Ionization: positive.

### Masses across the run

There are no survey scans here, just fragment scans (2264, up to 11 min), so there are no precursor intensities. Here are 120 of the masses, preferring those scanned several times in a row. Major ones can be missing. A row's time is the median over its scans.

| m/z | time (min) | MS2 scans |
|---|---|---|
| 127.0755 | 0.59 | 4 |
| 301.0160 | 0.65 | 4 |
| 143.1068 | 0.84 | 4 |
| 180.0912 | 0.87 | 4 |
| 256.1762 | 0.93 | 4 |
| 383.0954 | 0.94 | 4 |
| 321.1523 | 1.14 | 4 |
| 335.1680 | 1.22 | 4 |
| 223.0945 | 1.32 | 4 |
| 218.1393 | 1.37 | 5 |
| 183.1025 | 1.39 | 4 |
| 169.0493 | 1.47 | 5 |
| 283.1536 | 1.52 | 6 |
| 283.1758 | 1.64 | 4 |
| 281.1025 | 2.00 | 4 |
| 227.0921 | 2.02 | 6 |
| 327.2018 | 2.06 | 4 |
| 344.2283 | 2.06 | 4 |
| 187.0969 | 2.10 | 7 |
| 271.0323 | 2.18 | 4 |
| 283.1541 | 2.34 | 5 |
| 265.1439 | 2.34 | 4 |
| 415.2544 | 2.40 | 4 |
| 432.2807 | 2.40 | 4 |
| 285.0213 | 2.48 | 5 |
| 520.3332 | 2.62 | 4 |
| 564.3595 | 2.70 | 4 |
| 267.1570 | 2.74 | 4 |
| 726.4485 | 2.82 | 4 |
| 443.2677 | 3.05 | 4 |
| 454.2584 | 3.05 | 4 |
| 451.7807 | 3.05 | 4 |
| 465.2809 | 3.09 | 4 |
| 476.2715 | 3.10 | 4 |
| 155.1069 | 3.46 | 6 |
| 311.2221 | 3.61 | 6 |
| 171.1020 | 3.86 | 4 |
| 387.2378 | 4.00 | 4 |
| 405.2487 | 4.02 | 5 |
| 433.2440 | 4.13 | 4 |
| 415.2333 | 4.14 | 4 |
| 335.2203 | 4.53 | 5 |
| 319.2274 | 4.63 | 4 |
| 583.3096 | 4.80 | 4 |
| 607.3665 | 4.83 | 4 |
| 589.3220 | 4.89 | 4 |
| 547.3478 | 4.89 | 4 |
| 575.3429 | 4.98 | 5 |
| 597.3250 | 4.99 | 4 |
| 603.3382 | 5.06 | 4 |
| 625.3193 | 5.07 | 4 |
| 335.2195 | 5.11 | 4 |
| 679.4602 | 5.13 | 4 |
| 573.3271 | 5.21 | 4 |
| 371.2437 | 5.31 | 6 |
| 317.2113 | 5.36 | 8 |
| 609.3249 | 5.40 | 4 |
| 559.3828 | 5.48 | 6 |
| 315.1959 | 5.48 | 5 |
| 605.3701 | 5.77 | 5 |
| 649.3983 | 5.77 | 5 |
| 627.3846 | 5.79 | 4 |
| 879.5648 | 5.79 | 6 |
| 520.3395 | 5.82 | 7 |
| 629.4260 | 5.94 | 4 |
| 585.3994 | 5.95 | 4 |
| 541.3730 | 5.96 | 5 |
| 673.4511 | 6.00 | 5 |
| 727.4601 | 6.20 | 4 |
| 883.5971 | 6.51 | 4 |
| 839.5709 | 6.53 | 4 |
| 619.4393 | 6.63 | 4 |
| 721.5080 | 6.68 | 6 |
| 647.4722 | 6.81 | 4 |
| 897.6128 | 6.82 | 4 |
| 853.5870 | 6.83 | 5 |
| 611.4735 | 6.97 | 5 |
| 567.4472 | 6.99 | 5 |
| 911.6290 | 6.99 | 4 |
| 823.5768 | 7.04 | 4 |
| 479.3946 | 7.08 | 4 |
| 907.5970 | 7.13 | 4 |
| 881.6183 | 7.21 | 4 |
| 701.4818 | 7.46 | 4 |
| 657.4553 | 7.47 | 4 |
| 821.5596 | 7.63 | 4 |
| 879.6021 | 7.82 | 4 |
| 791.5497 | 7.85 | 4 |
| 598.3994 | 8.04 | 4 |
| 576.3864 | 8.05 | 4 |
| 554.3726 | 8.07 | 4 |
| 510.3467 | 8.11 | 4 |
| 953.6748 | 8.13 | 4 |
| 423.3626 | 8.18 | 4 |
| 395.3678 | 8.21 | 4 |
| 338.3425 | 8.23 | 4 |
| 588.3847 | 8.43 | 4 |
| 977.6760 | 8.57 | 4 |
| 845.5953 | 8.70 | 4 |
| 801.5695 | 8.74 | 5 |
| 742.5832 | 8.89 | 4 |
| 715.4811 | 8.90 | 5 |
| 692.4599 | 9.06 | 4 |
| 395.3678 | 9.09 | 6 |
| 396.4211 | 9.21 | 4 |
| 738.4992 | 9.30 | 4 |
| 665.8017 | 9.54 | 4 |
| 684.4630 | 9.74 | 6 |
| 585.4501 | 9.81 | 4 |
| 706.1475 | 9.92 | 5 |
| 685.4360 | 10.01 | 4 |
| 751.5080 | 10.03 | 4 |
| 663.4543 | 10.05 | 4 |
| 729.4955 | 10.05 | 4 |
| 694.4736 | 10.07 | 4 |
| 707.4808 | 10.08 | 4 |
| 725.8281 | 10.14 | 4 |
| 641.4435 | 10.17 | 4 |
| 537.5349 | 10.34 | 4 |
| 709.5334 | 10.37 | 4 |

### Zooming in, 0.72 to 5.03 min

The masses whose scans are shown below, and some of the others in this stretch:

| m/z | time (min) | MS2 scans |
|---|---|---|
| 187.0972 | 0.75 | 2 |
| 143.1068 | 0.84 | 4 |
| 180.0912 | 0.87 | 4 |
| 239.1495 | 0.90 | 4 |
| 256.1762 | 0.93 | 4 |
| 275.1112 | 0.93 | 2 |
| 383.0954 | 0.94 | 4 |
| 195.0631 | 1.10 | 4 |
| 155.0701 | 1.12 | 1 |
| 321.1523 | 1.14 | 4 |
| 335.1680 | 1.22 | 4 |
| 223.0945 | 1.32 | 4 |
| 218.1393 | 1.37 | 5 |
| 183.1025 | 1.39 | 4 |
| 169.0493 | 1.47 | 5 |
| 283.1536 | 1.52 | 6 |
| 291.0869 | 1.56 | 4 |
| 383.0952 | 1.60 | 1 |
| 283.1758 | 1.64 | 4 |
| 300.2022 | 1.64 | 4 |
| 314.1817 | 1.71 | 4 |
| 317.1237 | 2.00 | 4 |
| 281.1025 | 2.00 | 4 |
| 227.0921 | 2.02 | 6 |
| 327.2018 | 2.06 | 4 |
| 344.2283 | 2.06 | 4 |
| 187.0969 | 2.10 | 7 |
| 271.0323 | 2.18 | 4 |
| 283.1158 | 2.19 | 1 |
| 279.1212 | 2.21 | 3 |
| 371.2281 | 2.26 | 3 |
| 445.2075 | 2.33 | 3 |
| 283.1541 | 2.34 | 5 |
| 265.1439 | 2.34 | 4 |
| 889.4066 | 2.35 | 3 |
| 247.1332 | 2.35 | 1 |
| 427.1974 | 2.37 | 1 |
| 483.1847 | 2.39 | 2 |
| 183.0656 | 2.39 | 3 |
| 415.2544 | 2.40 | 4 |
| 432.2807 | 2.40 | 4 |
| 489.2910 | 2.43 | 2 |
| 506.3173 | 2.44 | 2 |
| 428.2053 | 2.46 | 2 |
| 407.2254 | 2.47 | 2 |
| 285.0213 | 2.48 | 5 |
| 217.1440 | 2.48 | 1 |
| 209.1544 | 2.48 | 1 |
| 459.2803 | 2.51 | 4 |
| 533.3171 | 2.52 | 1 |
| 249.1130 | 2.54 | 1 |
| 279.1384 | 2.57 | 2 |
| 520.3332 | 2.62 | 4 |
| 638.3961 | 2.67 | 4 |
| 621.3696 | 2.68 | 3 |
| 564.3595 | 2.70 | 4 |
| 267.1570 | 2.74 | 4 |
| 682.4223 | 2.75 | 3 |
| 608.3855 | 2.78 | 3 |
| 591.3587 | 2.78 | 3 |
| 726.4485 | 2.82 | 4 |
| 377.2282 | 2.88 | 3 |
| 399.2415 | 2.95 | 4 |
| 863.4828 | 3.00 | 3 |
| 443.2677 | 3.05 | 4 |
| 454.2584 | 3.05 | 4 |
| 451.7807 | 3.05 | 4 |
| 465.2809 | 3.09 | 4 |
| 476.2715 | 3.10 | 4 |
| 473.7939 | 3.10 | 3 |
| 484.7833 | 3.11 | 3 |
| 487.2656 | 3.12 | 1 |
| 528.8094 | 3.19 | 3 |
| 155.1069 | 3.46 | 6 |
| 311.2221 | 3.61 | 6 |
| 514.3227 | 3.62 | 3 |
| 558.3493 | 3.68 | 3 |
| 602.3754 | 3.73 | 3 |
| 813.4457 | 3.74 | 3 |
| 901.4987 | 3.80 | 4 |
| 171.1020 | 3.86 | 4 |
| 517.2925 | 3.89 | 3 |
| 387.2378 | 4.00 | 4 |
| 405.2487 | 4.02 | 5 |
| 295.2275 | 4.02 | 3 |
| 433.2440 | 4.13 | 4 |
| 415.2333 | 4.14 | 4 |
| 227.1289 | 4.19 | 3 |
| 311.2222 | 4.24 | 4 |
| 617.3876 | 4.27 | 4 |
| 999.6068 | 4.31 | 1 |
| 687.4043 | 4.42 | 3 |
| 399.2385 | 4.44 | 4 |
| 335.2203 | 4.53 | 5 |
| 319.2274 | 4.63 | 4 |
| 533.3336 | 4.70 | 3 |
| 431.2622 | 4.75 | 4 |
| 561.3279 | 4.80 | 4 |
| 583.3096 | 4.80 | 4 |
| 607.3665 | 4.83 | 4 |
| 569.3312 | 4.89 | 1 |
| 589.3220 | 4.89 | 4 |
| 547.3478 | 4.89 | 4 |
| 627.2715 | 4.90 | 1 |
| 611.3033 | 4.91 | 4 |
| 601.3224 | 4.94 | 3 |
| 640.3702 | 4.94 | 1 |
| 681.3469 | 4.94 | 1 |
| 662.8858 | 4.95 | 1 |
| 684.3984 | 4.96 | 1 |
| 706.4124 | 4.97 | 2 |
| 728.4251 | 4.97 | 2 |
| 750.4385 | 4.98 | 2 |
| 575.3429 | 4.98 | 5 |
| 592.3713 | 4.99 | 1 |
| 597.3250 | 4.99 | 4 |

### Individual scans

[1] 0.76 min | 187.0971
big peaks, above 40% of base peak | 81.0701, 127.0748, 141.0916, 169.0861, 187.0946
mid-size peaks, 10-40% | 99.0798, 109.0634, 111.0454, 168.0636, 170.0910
Losses from the precursor: H2O to 169.0861, CH2O2 to 141.0916, C2H4O2 to 127.0748. Low-mass fragments fit 141.0916 C8H13O2+, 81.0701 C6H9+.

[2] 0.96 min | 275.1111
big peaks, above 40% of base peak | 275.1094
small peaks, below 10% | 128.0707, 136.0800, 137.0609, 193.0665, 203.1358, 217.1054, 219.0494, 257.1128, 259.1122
Losses from the precursor: C4H8 to 219.0494. Low-mass fragments fit 128.0707 C6H10NO2+.

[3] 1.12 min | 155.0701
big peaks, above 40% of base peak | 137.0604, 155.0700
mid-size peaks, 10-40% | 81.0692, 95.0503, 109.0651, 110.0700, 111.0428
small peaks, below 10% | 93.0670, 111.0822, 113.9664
Tentative composition C8H11O3+. May be an in-source fragment.

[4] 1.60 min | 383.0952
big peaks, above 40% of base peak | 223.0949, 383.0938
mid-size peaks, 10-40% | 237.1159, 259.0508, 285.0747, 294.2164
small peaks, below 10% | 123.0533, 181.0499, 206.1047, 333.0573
Unassigned.

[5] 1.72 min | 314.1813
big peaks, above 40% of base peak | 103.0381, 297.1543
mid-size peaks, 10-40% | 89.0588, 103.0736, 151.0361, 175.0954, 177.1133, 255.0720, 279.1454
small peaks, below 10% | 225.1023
Ion C12H28NO8+, likely [M+NH4]+ of C12H24O8; structure open. A better scan would help confirm this.
Fragment ions:
89.0588 = C4H9O2+
103.0381 = C4H7O3+
297.1543 = C12H25O8+

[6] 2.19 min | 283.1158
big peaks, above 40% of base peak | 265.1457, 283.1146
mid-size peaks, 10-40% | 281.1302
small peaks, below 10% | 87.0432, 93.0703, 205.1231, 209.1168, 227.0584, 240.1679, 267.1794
Low-mass fragments fit 93.0703 C7H9+.

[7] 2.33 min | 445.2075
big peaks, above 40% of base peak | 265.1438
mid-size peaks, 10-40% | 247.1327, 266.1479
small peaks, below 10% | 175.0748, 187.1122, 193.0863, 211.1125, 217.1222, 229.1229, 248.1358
[M+H]+ of C21H32O10; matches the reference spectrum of CC(C=CC1(O)C2(C)COC1(C)CC(OC1OC(CO)C(O)C(O)C1O)C2)=CC(=O)O. Isomers are not excluded. Compound class: Lipids and lipid-like molecules / Prenol lipids.
Fragment ions:
187.1122 = C13H15O+
193.0863 = C11H13O3+
211.1125 = C15H15O+
217.1222 = C14H17O2+
229.1229 = C15H17O2+
247.1327 = C15H19O3+
265.1438 = C15H21O4+

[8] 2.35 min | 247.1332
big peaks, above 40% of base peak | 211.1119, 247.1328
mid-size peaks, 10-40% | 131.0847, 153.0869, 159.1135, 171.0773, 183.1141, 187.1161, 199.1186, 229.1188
The ion is C15H19O3+.

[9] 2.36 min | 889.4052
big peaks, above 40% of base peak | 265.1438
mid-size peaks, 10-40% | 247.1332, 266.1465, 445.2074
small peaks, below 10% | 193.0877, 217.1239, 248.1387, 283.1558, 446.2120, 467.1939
Appears at about the same time as scan 7, and the two masses fit one molecule, C21H32O10, as [M+H]+ there and [2M+H]+ here. So this ion is probably C42H65O20+.
Fragment ions:
247.1332 = C15H19O3+
265.1438 = C15H21O4+
445.2074 = C21H33O10+

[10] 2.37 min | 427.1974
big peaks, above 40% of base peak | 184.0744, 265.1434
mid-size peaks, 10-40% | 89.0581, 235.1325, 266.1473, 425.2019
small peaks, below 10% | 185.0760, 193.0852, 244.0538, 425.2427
Losses from the precursor: C6H10O5 to 265.1434.

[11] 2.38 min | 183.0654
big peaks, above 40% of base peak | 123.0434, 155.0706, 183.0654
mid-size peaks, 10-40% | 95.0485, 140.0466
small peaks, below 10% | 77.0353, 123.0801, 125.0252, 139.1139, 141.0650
Tentatively Syringaldehyde, COc1cc(C=O)cc(OC)c1O (C9H10O4, [M+H]+).
Fragment ions:
95.0485 = C6H7O+
123.0434 = C7H7O2+
140.0466 = C7H8O3+•
155.0706 = C8H11O3+
183.0654 = C9H11O4+ (precursor)
Structure candidates for C9H10O4 [M+H]+, most likely first:
Syringaldehyde, COc1cc(C=O)cc(OC)c1O, p=0.70
not listed, p=0.30

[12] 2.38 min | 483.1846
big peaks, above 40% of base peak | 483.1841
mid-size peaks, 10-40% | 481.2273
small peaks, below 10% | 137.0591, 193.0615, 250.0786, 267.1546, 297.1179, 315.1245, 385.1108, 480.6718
The ion is C21H32NaO11+. Another ion of the same compound would help confirm this.

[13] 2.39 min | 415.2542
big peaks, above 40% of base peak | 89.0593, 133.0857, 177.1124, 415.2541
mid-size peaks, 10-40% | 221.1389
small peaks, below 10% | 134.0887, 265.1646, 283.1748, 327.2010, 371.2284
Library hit: Nonaethylene glycol; C18H38O10; [M+H]+; OCCOCCOCCOCCOCCOCCOCCOCCOCCO.
Fragment ions:
89.0593 = C4H9O2+
177.1124 = C8H17O4+
221.1389 = C10H21O5+
265.1646 = C12H25O6+
283.1748 = C12H27O7+
327.2010 = C14H31O8+
371.2284 = C16H35O9+
415.2541 = C18H39O10+ (precursor)

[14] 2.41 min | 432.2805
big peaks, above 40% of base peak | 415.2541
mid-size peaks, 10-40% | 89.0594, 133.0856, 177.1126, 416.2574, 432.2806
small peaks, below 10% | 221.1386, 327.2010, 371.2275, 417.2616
Elutes with scan 13, and together they fit one molecule, C18H38O10, as [M+H]+ there and [M+NH4]+ here. Likely Nonaethylene glycol, OCCOCCOCCOCCOCCOCCOCCOCCOCCO (C18H38O10, [M+NH4]+). Likely class: Organooxygen compounds.
Fragment ions:
89.0594 = C4H9O2+
177.1126 = C8H17O4+
221.1386 = C10H21O5+
415.2541 = C18H39O10+
432.2806 = C18H42NO10+ (precursor)
Structure candidates for C18H38O10 [M+NH4]+, most likely first:
Nonaethylene glycol, OCCOCCOCCOCCOCCOCCOCCOCCOCCO, p=0.87
not listed, p=0.13

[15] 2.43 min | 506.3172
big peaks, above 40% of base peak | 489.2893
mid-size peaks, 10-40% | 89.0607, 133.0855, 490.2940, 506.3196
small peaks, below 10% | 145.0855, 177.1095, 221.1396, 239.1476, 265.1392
Tentative composition C21H48NO12+. Another ion of the same compound would help confirm this.
Fragment ions:
89.0607 = C4H9O2+
145.0855 = C7H13O3+
489.2893 = C21H45O12+
506.3196 = C21H48NO12+ (precursor)

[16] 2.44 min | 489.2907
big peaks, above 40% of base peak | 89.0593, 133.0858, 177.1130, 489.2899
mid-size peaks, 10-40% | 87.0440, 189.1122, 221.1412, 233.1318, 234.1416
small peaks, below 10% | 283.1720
Tentative composition C21H45O12+.
Fragment ions:
87.0440 = C4H7O2+
89.0593 = C4H9O2+
177.1130 = C8H17O4+
189.1122 = C9H17O4+
233.1318 = C18H17+
489.2899 = C21H45O12+ (precursor)
Structure candidates for C21H44O12 [M+H]+, most likely first:
OCCOCCOCC(COCCOCCO)(COCCOCCO)COCCOCCO, p=0.39
COC(O)COCCOCCOCCOCCOCCOCCOCCOCCOCCO, p=0.04
OCCOCCOCCOCC(COCCOCCOCCO)OCCOCCOCCO, p=0.04
not listed, p=0.53

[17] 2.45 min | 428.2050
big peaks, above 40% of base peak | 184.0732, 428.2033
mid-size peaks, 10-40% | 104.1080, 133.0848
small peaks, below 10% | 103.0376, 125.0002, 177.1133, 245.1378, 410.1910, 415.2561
Tentatively the lipid LPC 9:1;O2 (C17H34NO9P, [M+H]+). A better scan would help confirm this.
Fragment ions:
104.1080 = C5H14NO+
125.0002 = C2H6O4P+
184.0732 = C5H15NO4P+
245.1378 = C12H21O5+
428.2033 = C17H35NO9P+ (precursor)

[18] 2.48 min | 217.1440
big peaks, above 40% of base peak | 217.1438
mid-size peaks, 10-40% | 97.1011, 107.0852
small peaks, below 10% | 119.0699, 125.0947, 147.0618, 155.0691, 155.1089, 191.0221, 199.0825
Ion C11H21O4+, likely [M+H]+ of C11H20O4; structure open.

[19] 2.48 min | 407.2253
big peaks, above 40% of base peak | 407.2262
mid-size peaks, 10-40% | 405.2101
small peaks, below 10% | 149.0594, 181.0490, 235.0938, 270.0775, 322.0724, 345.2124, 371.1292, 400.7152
The ion is C17H36NaO9+. Another ion of the same compound would help confirm this.

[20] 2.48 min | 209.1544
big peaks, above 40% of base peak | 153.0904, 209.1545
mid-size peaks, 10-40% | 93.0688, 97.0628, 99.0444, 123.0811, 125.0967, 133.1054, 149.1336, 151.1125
Tentative composition C13H21O2+.

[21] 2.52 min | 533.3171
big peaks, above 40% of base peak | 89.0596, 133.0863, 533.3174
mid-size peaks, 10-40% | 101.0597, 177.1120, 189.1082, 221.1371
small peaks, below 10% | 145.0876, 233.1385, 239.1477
Ion C23H49O13+, likely [M+H]+ of C23H48O13; structure open.
Fragment ions:
89.0596 = C4H9O2+
101.0597 = C5H9O2+
177.1120 = C8H17O4+
233.1385 = C11H21O5+
533.3174 = C23H49O13+ (precursor)
Structure candidates for C23H48O13 [M+H]+, most likely first:
OCCOCCOCCOCCOCCOCC(O)COCCOCCOCCOCCOCCO (in silico), p=0.05
OCCOCCOCCOCCOCCOCCOCC(O)COCCOCCOCCOCCO (in silico), p=0.03
OCCOCCOCCOCC(COCCOCCO)(COCCOCCO)COCCOCCO, p=0.03
not listed, p=0.89

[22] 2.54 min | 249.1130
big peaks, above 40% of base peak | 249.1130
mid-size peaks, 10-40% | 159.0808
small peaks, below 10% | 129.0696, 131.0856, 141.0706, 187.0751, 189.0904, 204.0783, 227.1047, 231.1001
Tentative composition C14H17O4+. A better scan would help confirm this.
Fragment ions:
129.0696 = C10H9+
131.0856 = C10H11+
141.0706 = C11H9+
159.0808 = C11H11O+
187.0751 = C12H11O2+
189.0904 = C12H13O2+
204.0783 = C12H12O3+•
249.1130 = C14H17O4+ (precursor)

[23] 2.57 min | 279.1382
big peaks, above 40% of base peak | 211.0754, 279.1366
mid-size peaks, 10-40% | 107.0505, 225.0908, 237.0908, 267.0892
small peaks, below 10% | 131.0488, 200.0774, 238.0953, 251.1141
Tentative composition C19H19O2+.
Fragment ions:
131.0488 = C9H7O+
211.0754 = C14H11O2+
225.0908 = C15H13O2+
237.0908 = C16H13O2+
279.1366 = C19H19O2+ (precursor)
Structure candidates for C19H18O2 [M+H]+, most likely first:
Oc1ccc2cc1Oc1ccc(cc1)CCC=CC=CC2, p=0.14
Oc1ccc2cc1-c1cc(ccc1O)CCC=CC=CC2, p=0.05
2-cyclobutyl-3-phenyl-2H-chromen-7-ol, Oc1ccc2c(c1)OC(C1CCC1)C(c1ccccc1)=C2, p=0.04
not listed, p=0.77

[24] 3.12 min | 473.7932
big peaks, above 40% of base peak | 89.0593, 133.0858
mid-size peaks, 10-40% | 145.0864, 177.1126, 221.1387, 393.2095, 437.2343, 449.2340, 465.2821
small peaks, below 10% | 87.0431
Low-mass fragments fit 145.0864 C7H13O3+, 89.0593 C4H9O2+. Possible markers: 89.0593 (polyethylene glycol unit).

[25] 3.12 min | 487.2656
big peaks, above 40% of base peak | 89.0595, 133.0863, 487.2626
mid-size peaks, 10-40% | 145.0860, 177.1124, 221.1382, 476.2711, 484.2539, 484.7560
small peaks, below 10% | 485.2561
Low-mass fragments fit 145.0860 C7H13O3+, 89.0595 C4H9O2+. Possible markers: 89.0595 (polyethylene glycol unit). Candidate ion formulas, none certain: C23H39N2O9+, score 0.11.

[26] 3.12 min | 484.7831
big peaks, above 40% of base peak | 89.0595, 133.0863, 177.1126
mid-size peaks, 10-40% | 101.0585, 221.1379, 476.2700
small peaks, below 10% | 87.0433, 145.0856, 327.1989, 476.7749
Low-mass fragments fit 89.0595 C4H9O2+. Possible markers: 89.0595 (polyethylene glycol unit).

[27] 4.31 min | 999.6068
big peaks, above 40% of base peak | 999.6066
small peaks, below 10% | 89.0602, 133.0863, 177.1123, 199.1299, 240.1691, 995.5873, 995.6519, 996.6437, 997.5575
Low-mass fragments fit 89.0602 C4H9O2+. Possible markers: 89.0602 (polyethylene glycol unit).

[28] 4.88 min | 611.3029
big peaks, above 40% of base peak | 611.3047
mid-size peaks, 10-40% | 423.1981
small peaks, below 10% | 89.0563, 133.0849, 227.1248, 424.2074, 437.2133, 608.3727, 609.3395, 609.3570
The ion is C29H48NaO12+. A better scan would help confirm this.

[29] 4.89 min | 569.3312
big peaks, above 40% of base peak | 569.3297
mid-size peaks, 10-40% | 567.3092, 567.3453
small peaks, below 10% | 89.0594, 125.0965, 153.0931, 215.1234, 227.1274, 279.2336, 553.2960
Tentative composition C30H49O10+. A better scan would help confirm this.

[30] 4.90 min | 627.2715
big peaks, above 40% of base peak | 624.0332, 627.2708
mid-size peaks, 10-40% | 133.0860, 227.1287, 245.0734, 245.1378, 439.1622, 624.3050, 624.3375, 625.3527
Tentative composition C36H39N2O8+. Another ion of the same compound would help confirm this.

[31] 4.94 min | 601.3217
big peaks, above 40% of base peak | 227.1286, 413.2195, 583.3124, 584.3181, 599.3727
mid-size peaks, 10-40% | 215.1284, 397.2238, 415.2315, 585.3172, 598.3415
The ion is C30H49O12+. A better scan would help confirm this.
Fragment ions:
215.1284 = C11H19O4+
227.1286 = C12H19O4+
397.2238 = C21H33O7+
415.2315 = C21H35O8+
583.3124 = C30H47O11+

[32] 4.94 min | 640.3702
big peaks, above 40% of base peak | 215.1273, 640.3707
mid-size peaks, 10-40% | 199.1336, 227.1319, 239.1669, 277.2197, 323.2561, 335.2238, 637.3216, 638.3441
Tentative composition C33H54NO11+. The call may need more than this one scan.

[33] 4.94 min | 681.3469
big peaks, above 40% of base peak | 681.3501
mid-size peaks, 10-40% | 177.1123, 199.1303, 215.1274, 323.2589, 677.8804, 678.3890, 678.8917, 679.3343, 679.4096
Not annotated.

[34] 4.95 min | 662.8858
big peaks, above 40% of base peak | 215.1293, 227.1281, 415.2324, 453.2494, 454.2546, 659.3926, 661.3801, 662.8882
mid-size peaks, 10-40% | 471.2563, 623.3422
Not annotated.

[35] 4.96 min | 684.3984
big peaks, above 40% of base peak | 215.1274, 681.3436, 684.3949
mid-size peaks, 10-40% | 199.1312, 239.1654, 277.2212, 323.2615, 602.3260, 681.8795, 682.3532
No confident match or formula.

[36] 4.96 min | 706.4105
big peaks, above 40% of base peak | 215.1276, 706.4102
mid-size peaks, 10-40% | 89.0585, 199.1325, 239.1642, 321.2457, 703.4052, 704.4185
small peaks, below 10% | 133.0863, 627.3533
Unknown.

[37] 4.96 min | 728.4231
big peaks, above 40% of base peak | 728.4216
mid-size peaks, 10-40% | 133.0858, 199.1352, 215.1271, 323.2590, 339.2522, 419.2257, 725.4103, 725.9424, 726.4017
Unknown.

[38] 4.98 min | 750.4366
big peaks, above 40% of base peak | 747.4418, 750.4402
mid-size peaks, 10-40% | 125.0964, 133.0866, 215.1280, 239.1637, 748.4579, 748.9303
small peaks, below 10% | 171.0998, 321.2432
Low-mass fragments fit 125.0964 C8H13O+.

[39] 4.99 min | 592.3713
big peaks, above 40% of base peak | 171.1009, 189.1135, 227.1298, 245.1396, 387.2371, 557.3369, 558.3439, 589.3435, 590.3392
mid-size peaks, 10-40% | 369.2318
The ion is C29H54NO11+.

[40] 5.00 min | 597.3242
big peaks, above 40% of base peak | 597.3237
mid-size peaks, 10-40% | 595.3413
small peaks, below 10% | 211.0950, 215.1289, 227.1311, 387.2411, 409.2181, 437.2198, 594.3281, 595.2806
The ion is C29H50NaO11+. A better scan would help confirm this.

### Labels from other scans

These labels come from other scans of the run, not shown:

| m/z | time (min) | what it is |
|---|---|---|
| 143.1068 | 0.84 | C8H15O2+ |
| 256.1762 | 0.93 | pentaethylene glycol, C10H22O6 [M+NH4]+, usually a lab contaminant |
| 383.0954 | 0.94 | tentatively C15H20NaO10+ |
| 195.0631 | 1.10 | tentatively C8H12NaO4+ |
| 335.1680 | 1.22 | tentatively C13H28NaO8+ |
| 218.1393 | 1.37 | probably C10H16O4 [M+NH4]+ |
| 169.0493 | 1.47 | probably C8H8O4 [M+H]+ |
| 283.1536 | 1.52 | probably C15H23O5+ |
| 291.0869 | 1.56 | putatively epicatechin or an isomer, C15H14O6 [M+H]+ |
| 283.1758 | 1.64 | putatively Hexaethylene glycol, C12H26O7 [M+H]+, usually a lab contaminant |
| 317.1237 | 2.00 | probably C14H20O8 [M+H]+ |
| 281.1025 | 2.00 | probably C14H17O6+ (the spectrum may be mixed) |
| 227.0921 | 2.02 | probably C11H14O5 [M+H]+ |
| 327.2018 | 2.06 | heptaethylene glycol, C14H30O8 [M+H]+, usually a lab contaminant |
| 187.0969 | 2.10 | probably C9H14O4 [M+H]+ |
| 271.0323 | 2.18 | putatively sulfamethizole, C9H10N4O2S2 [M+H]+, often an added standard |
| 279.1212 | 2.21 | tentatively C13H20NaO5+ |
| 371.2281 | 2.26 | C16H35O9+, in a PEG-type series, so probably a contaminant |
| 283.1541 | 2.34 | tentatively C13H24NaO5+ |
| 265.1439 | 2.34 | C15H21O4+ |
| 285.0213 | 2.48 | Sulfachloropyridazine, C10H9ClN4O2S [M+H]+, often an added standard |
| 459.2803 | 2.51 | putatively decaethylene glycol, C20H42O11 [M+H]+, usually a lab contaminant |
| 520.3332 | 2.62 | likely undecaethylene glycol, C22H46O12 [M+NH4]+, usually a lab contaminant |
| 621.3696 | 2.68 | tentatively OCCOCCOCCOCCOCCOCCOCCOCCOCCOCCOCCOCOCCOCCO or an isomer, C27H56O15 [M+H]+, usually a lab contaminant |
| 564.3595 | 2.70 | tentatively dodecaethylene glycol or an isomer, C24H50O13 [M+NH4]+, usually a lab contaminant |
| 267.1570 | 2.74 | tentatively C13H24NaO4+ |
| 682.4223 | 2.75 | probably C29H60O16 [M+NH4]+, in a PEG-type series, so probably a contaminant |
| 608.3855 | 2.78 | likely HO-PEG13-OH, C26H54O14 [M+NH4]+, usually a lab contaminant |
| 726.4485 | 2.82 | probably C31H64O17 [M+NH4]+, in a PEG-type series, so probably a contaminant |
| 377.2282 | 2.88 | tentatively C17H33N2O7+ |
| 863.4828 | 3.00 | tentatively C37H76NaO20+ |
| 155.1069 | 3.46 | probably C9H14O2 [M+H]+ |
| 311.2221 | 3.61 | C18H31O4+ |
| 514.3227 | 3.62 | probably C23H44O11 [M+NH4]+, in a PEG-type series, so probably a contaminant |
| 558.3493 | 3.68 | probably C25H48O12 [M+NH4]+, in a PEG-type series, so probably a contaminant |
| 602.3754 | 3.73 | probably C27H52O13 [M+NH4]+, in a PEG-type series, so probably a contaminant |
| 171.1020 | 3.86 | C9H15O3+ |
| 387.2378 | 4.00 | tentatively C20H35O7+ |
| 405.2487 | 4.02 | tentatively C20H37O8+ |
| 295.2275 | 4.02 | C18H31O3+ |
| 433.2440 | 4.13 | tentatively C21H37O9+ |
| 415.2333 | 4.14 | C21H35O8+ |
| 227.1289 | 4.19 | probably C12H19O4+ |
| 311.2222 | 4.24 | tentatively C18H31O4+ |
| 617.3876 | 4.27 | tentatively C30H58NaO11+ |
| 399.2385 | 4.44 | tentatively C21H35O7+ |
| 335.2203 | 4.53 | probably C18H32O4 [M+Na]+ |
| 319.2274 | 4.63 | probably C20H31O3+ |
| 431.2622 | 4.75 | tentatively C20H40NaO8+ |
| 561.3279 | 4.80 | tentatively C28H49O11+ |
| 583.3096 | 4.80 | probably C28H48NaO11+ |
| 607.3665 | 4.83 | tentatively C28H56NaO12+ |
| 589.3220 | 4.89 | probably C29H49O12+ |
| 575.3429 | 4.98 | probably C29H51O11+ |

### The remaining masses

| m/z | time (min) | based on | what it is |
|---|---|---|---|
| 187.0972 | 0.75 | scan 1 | unlabelled |
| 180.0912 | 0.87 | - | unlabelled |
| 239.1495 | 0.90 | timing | probably [M+H]+ of the molecule that gives 256.1762 (pentaethylene glycol), usually a lab contaminant |
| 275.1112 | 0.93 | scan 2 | unlabelled |
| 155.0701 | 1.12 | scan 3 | tentatively C8H11O3+ |
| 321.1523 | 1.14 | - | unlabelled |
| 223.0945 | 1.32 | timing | probably [M+Na]+ of the molecule that gives 218.1393 (C10H16O4) |
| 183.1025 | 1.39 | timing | probably [M+H-H2O]+ of the molecule that gives 218.1393 (C10H16O4) |
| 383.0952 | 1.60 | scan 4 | unlabelled |
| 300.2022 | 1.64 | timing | probably [M+NH4]+ of the molecule that gives 283.1758 (putatively Hexaethylene glycol), usually a lab contaminant |
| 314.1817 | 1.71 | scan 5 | probably C12H24O8 [M+NH4]+ |
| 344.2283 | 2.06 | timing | probably [M+NH4]+ of the molecule that gives 327.2018 (heptaethylene glycol), usually a lab contaminant |
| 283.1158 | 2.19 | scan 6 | unlabelled |
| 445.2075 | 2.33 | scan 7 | putatively CC(C=CC1(O)C2(C)COC1(C)CC(OC1OC(CO)C(O)C(O)C1O)C2)=CC(=O)O or an isomer, C21H32O10 [M+H]+ |
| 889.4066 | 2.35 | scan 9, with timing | probably [2M+H]+ of the molecule that gives 445.2075 (C21H32O10) |
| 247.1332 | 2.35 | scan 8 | probably C15H19O3+ |
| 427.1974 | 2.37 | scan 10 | unlabelled |
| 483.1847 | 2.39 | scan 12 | probably C21H32NaO11+ |
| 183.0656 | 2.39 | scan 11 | tentatively Syringaldehyde, C9H10O4 [M+H]+ |
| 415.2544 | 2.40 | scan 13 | putatively Nonaethylene glycol, C18H38O10 [M+H]+, usually a lab contaminant |
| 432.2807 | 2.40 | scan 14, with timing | probably [M+NH4]+ of the molecule that gives 415.2544 (putatively Nonaethylene glycol), usually a lab contaminant |
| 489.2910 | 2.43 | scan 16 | tentatively C21H45O12+, in a PEG-type series, so probably a contaminant |
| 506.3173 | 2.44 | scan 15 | tentatively C21H48NO12+ |
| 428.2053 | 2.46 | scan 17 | tentatively LPC 9:1;O2, C17H34NO9P [M+H]+ |
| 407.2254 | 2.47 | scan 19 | probably C17H36NaO9+ |
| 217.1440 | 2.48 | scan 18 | probably C11H20O4 [M+H]+ |
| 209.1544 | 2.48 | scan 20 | tentatively C13H21O2+ |
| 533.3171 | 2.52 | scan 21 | probably C23H48O13 [M+H]+, in a PEG-type series, so probably a contaminant |
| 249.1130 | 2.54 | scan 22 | tentatively C14H17O4+ |
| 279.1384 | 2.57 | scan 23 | tentatively C19H19O2+ |
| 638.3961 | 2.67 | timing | probably [M+NH4]+ of the molecule that gives 621.3696 (tentatively OCCOCCOCCOCCOCCOCCOCCOCCOCCOCCOCCOCOCCOCCO or an isomer), usually a lab contaminant |
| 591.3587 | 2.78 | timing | probably [M+H]+ of the molecule that gives 608.3855 (likely HO-PEG13-OH), usually a lab contaminant |
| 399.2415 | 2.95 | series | likely a PEG-type polymer or detergent, one of a series 44.026 Da apart in neutral mass |
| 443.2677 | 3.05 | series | likely a PEG-type polymer or detergent, one of a series 44.026 Da apart in neutral mass |
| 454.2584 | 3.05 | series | likely a PEG-type polymer or detergent, one of a series 44.026 Da apart in neutral mass |
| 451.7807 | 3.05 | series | likely a PEG-type polymer or detergent, one of a series 44.026 Da apart in neutral mass |
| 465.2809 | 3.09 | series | likely a PEG-type polymer or detergent, one of a series 44.026 Da apart in neutral mass |
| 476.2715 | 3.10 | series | likely a PEG-type polymer or detergent, one of a series 44.026 Da apart in neutral mass |
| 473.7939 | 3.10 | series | likely a PEG-type polymer or detergent, one of a series 44.026 Da apart in neutral mass |
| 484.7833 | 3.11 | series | likely a PEG-type polymer or detergent, one of a series 44.026 Da apart in neutral mass |
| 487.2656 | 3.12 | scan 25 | unlabelled |
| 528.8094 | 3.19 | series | likely a PEG-type polymer or detergent, one of a series 44.026 Da apart in neutral mass |
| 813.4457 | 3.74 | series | likely a PEG-type polymer or detergent, one of a series 44.026 Da apart in neutral mass |
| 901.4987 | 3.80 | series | likely a PEG-type polymer or detergent, one of a series 44.026 Da apart in neutral mass |
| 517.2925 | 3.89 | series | likely a PEG-type polymer or detergent, one of a series 44.026 Da apart in neutral mass |
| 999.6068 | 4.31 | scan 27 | unlabelled |
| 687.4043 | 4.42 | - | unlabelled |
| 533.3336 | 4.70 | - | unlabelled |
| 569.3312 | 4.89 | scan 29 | tentatively C30H49O10+ |
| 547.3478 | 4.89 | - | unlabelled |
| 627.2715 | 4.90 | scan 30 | tentatively C36H39N2O8+ |
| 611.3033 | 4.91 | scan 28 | probably C29H48NaO12+ |
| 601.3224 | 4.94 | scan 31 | probably C30H49O12+ |
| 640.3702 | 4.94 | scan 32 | tentatively C33H54NO11+ |
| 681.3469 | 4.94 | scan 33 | unlabelled |
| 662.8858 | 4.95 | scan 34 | unlabelled |
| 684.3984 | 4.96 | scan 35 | unlabelled |
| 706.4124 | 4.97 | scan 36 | unlabelled |
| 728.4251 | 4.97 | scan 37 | unlabelled |
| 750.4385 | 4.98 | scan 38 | unlabelled |
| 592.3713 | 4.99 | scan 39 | probably C29H54NO11+ |
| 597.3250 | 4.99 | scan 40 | probably C29H50NaO11+ |

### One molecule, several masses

- At 0.93 min, 2 masses probably come from one molecule, pentaethylene glycol (C10H22O6), usually a lab contaminant: 256.1762 [M+NH4]+ and 239.1495 [M+H]+.
- At 1.37 min, 3 masses probably come from one molecule, C10H16O4: 218.1393 [M+NH4]+, 223.0945 [M+Na]+ and 183.1025 [M+H-H2O]+.
- At 1.64 min, 2 masses probably come from one molecule, putatively Hexaethylene glycol (C12H26O7), usually a lab contaminant: 283.1758 [M+H]+ and 300.2022 [M+NH4]+.
- At 2.06 min, 2 masses probably come from one molecule, heptaethylene glycol (C14H30O8), usually a lab contaminant: 327.2018 [M+H]+ and 344.2283 [M+NH4]+.
- At 2.33 min, 2 masses probably come from one molecule, putatively CC(C=CC1(O)C2(C)COC1(C)CC(OC1OC(CO)C(O)C(O)C1O)C2)=CC(=O)O or an isomer (C21H32O10): 445.2075 [M+H]+ and 889.4066 [2M+H]+.
- At 2.40 min, 2 masses probably come from one molecule, putatively Nonaethylene glycol (C18H38O10), usually a lab contaminant: 415.2544 [M+H]+ and 432.2807 [M+NH4]+.
- At 2.68 min, 2 masses probably come from one molecule, tentatively OCCOCCOCCOCCOCCOCCOCCOCCOCCOCCOCCOCOCCOCCO or an isomer (C27H56O15), usually a lab contaminant: 621.3696 [M+H]+ and 638.3961 [M+NH4]+.
- At 2.78 min, 2 masses probably come from one molecule, likely HO-PEG13-OH (C26H54O14), usually a lab contaminant: 608.3855 [M+NH4]+ and 591.3587 [M+H]+.